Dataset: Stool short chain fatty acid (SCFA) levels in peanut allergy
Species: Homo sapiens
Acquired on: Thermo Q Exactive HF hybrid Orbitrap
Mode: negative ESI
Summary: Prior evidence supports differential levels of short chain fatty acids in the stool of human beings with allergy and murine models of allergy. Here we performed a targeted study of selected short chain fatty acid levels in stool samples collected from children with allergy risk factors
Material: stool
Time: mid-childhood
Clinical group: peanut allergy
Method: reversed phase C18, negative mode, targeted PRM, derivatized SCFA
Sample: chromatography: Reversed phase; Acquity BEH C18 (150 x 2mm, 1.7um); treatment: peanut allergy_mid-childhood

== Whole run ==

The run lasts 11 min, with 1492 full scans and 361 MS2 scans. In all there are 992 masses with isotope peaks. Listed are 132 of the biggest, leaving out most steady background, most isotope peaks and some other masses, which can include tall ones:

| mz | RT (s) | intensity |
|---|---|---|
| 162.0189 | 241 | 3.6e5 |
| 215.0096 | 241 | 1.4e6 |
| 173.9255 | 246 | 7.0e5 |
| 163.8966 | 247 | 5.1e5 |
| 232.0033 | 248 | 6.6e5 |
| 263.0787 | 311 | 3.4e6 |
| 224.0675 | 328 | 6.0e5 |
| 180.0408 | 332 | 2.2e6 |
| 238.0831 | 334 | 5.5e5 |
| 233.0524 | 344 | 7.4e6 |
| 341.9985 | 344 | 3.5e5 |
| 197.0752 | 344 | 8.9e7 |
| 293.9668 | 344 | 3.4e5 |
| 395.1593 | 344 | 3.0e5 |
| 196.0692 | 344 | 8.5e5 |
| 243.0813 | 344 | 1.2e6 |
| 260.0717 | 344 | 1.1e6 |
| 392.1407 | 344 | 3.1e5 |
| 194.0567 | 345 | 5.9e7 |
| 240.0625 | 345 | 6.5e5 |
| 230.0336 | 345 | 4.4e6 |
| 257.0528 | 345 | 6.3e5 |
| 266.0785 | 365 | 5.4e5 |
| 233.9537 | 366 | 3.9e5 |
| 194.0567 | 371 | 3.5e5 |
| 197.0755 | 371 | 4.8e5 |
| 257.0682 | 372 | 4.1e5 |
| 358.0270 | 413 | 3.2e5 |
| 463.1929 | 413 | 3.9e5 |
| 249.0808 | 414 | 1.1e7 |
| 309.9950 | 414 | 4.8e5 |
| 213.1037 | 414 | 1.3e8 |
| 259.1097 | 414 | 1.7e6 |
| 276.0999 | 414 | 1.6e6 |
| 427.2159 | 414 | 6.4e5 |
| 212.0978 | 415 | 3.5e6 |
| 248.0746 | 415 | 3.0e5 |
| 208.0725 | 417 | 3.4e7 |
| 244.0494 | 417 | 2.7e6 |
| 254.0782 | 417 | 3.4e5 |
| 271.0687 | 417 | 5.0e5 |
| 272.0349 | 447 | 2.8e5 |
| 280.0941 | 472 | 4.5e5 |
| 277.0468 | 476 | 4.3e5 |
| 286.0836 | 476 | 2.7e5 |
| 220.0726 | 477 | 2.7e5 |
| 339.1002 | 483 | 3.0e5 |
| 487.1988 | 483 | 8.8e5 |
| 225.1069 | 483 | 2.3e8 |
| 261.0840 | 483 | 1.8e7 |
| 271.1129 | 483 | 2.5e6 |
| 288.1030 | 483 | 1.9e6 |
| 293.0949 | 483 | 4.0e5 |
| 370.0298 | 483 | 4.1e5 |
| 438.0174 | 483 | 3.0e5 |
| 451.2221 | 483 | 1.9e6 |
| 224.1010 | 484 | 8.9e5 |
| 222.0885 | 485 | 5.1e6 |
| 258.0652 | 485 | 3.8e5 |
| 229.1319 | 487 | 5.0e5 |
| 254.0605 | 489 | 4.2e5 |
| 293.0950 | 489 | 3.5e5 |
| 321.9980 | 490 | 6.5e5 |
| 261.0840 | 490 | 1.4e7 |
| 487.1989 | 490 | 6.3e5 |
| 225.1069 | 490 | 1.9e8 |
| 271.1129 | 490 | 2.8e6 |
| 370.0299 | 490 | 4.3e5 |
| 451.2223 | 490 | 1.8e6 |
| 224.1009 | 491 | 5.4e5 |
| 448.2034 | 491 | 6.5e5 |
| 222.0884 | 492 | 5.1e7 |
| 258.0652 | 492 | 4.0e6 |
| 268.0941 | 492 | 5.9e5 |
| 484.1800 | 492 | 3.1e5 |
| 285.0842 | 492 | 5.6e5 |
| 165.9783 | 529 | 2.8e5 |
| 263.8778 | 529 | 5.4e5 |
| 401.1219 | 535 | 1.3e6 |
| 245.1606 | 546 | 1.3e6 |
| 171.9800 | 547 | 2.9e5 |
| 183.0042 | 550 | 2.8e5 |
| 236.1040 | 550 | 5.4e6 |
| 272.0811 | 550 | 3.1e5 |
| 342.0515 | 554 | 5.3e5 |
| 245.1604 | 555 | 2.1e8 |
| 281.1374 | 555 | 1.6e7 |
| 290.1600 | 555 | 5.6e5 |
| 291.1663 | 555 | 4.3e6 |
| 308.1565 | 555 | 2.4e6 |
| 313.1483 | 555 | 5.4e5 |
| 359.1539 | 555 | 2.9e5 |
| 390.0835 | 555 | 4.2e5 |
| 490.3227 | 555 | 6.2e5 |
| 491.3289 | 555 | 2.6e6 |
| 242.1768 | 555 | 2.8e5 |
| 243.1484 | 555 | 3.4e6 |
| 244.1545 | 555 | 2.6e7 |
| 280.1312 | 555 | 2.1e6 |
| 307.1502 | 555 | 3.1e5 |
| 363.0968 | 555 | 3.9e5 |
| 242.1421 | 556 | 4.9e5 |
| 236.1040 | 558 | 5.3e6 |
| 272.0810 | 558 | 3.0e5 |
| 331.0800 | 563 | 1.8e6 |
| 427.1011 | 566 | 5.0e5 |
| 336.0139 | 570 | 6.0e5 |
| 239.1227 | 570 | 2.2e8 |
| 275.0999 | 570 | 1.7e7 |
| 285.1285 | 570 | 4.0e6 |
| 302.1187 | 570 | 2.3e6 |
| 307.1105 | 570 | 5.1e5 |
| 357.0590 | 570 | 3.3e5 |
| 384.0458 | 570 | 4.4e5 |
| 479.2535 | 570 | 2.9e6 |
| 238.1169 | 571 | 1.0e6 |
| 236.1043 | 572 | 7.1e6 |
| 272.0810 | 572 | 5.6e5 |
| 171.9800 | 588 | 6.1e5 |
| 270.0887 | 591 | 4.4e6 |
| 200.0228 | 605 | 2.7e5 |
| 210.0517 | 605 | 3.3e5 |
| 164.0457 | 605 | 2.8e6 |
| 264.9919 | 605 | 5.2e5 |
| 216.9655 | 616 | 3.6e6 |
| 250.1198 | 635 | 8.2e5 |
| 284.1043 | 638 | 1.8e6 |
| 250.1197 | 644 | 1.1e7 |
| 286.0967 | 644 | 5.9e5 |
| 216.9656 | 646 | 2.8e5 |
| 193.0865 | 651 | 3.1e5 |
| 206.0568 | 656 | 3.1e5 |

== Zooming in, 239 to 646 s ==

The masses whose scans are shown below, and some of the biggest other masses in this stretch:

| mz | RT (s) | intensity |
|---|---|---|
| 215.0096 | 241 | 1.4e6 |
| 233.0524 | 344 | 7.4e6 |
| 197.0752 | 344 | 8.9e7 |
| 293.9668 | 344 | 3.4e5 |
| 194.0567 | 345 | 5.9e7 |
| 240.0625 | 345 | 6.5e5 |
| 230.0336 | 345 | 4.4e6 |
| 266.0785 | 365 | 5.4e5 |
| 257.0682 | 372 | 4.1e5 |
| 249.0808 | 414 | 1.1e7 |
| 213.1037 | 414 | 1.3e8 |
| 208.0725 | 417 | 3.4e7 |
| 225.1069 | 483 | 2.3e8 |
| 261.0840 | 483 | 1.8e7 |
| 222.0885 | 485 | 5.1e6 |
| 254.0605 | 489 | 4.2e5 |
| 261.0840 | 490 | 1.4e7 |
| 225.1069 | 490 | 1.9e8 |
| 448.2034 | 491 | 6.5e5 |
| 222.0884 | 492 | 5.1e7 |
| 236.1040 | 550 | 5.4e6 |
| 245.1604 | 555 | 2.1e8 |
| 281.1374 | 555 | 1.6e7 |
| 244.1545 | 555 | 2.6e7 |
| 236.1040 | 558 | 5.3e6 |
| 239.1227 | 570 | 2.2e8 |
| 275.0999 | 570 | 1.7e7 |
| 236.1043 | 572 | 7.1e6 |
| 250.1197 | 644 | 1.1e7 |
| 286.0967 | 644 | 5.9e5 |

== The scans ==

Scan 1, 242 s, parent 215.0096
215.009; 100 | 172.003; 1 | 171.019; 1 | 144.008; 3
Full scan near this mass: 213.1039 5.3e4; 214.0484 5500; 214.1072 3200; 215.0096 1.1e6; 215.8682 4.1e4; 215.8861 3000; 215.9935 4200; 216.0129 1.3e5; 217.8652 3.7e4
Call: Likely formula C10H4N2O4 ([M-H]-, ion C10H3N2O4-). Estimated probability 0.98.
Ranked candidates for C10H4N2O4 [M-H]-:
pyrrolo[3,4-f]isoindole-1,3,5,7-tetrone, O=c1[nH]c(=O)c2cc3c(=O)[nH]c(=O)c3cc12, p=49%
pyrrolo[3,4-e]isoindole-1,3,6,8-tetrone, O=c1[nH]c(=O)c2c1ccc1c(=O)[nH]c(=O)c12, p=11%
3,5-diiminofuro[3,4-f][2]benzofuran-1,7-dione, N=c1oc(=O)c2cc3c(=O)oc(=N)c3cc12, p=4%
none of these, p=36%

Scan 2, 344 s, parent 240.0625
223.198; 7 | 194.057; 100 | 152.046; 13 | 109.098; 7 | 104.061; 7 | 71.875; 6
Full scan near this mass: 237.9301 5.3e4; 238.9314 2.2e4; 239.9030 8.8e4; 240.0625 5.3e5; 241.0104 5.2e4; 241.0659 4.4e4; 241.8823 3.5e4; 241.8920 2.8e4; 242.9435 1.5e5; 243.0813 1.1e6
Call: Composition C9H10N3O5-; not identified further. Estimated probability 0.92.
Peaks:
152.046 C6H6N3O2-
194.057 C8H8N3O3-

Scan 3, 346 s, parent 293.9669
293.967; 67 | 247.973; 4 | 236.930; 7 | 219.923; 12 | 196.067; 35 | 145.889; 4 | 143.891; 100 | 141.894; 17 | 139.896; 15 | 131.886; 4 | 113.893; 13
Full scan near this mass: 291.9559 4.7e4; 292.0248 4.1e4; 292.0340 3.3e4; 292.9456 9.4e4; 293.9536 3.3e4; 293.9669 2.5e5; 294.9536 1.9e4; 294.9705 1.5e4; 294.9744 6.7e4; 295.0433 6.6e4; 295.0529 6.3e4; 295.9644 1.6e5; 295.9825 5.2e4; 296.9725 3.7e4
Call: Likely inorganic or metal-containing ion. Estimated probability 0.80.

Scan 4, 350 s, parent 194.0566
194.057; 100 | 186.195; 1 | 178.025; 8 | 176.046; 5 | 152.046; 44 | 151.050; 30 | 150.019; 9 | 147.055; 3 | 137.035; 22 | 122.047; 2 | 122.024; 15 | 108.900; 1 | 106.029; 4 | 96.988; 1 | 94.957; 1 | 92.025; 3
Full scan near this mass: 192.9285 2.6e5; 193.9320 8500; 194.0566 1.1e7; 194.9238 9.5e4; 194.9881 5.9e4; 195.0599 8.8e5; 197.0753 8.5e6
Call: Appears at about the same time as scan 2, and the two masses fit one molecule, C8H9N3O3, as [M+HCOO]- there and [M-H]- here. Tentatively N'-(4-nitrophenyl)acetohydrazide, CC(=O)NNc1ccc([N+](=O)[O-])cc1 or a related isomer (C8H9N3O3, [M-H]-). Estimated probability 0.51.
Peaks:
92.025 C4H2N3-
106.029 C6H4NO-
122.024 C6H4NO2-
150.019 C7H4NO3-
151.050 C7H7N2O2-
152.046 C6H6N3O2-
176.046 C8H6N3O2-
178.025 C7H4N3O3-
194.057 C8H8N3O3- (precursor)
Ranked candidates for C8H9N3O3 [M-H]-:
N'-(4-nitrophenyl)acetohydrazide, CC(=O)NNc1ccc([N+](=O)[O-])cc1, p=33%
none of these, p=67%

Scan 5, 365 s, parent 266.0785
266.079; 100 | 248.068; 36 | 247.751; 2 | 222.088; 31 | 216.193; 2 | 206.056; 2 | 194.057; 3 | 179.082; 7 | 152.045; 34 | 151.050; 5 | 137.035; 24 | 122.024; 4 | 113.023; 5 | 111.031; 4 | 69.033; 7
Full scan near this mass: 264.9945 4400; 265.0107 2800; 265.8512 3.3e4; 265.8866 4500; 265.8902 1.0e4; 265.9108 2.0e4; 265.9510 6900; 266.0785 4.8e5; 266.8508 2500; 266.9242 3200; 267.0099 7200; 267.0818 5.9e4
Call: Neutral losses: H2O to 248.068, CO2 to 222.088.

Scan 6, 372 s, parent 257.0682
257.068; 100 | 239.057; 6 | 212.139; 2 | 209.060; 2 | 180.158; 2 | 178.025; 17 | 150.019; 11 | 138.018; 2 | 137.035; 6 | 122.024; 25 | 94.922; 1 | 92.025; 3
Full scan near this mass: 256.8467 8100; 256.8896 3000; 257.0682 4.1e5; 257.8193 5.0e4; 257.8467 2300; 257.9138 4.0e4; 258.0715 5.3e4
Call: Likely formula C12H10N4O3 ([M-H]-, ion C12H9N4O3-). Estimated probability 0.98.
Peaks:
92.025 C4H2N3-
122.024 C6H4NO2-
138.018 C6H4NO3-
150.019 C7H4NO3-
178.025 C7H4N3O3-
239.057 C12H7N4O2-
257.068 C12H9N4O3- (precursor)
Ranked candidates for C12H10N4O3 [M-H]-:
N'-(4-nitrophenyl)pyridine-4-carbohydrazide, O=C(NNc1ccc([N+](=O)[O-])cc1)c1ccncc1, p=19%
N'-(4-nitrophenyl)pyridine-3-carbohydrazide, O=C(NNc1ccc([N+](=O)[O-])cc1)c1cccnc1, p=13%
N'-(4-nitrophenyl)pyridine-2-carbohydrazide, O=C(NNc1ccc([N+](=O)[O-])cc1)c1ccccn1, p=9%
none of these, p=59%

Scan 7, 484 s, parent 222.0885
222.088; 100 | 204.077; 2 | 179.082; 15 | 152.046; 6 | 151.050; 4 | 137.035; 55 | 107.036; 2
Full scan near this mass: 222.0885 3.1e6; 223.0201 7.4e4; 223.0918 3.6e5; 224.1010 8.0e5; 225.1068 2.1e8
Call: Likely formula C10H13N3O3 ([M-H]-, ion C10H12N3O3-). Estimated probability 0.98.
Peaks:
151.050 C7H7N2O2-
152.046 C6H6N3O2-
179.082 C9H11N2O2-
222.088 C10H12N3O3- (precursor)
Ranked candidates for C10H13N3O3 [M-H]-:
N'-(4-nitrophenyl)butanehydrazide, CCCC(=O)NNc1ccc([N+](=O)[O-])cc1, p=11%
2-methyl-N'-(3-nitrophenyl)propanehydrazide, CC(C)C(=O)NNc1cccc([N+](=O)[O-])c1, p=5%
CC(C)C(=O)NNc1ccc([N+](=O)[O-])cc1 (in silico), p=3%
none of these, p=81%

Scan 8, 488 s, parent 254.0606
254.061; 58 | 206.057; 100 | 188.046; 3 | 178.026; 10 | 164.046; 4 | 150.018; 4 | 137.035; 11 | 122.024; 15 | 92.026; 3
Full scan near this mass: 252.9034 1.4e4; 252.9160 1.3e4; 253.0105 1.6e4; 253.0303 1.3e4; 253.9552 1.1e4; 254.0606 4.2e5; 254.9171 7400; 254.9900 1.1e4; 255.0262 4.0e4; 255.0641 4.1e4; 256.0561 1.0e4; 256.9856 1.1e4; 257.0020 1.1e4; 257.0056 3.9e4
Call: Likely formula C10H13N3O3S ([M-H]-, ion C10H12N3O3S-). Estimated probability 0.91.
Peaks:
122.024 C6H4NO2-
178.026 C7H4N3O3-
206.057 C9H8N3O3-
254.061 C10H12N3O3S- (precursor)
Ranked candidates for C10H13N3O3S [M-H]-:
CSCCC(=O)NNc1ccc([N+](=O)[O-])cc1 (in silico), p=22%
none of these, p=78%

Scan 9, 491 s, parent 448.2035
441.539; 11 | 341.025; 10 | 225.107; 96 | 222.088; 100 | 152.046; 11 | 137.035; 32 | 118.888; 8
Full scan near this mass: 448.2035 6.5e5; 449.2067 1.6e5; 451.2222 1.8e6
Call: No confident match or formula.

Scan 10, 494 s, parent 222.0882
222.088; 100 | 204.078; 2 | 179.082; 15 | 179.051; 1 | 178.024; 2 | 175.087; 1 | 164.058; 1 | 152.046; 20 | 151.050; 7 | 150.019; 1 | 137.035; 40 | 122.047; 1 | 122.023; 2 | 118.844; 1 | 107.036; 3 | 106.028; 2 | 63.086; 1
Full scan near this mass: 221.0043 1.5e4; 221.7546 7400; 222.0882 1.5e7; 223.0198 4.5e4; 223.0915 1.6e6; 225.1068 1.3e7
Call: Likely formula C10H13N3O3 ([M-H]-, ion C10H12N3O3-). Estimated probability 0.97.
Peaks:
151.050 C7H7N2O2-
152.046 C6H6N3O2-
179.082 C9H11N2O2-
204.078 C10H10N3O2-
222.088 C10H12N3O3- (precursor)
Ranked candidates for C10H13N3O3 [M-H]-:
N'-(4-nitrophenyl)butanehydrazide, CCCC(=O)NNc1ccc([N+](=O)[O-])cc1, p=11%
2-methyl-N'-(3-nitrophenyl)propanehydrazide, CC(C)C(=O)NNc1cccc([N+](=O)[O-])c1, p=5%
CC(C)C(=O)NNc1ccc([N+](=O)[O-])cc1 (in silico), p=3%
none of these, p=81%

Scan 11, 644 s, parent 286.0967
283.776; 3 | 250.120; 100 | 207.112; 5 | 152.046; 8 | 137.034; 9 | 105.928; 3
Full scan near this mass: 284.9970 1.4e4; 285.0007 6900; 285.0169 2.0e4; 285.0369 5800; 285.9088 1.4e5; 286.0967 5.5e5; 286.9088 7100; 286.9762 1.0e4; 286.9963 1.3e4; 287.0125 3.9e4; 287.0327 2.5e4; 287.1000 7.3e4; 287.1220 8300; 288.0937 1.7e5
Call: Likely formula C12H17N3O3 ([M+Cl]-, ion C12H17ClN3O3-). This ion alone may not settle the call. Estimated probability 0.82.
Peaks:
152.046 C6H6N3O2-
250.120 C12H16N3O3-

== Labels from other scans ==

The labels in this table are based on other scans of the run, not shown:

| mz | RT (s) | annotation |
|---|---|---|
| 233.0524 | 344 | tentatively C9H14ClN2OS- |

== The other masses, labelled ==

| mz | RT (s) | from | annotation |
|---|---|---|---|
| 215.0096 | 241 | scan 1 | probably C10H4N2O4 [M-H]- |
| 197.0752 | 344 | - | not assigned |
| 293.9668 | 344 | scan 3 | probably an inorganic or metal-containing ion |
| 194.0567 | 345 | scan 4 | tentatively N'-(4-nitrophenyl)acetohydrazide or an isomer, C8H9N3O3 [M-H]- |
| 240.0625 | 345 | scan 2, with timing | probably [M+HCOO]- of the molecule that gives 194.0567 (tentatively N'-(4-nitrophenyl)acetohydrazide or an isomer) |
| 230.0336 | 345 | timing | probably [M+Cl]- of the molecule that gives 194.0567 (tentatively N'-(4-nitrophenyl)acetohydrazide or an isomer) |
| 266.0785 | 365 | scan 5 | not assigned |
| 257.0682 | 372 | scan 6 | probably C12H10N4O3 [M-H]- |
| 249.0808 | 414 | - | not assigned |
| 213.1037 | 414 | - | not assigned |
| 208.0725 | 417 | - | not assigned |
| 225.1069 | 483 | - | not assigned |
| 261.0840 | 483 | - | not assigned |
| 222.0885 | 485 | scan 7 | probably C10H13N3O3 [M-H]- |
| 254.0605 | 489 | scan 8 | probably C10H13N3O3S [M-H]- |
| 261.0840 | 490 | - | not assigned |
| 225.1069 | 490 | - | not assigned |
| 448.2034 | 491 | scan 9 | not assigned |
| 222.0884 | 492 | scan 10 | probably C10H13N3O3 [M-H]- |
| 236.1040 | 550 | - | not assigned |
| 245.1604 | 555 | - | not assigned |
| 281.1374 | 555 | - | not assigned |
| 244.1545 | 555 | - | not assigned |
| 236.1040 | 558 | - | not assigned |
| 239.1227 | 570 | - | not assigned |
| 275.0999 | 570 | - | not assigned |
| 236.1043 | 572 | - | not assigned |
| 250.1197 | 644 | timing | probably [M-H]- of the molecule that gives 286.0967 (C12H17N3O3) |
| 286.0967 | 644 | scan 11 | probably C12H17N3O3 [M+Cl]- |

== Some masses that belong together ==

- At 345 s, 3 masses probably come from one molecule, tentatively N'-(4-nitrophenyl)acetohydrazide or an isomer (C8H9N3O3): 194.0567 [M-H]-, 240.0625 [M+HCOO]- and 230.0336 [M+Cl]-.
- At 644 s, 2 masses probably come from one molecule, C12H17N3O3: 286.0967 [M+Cl]- and 250.1197 [M-H]-.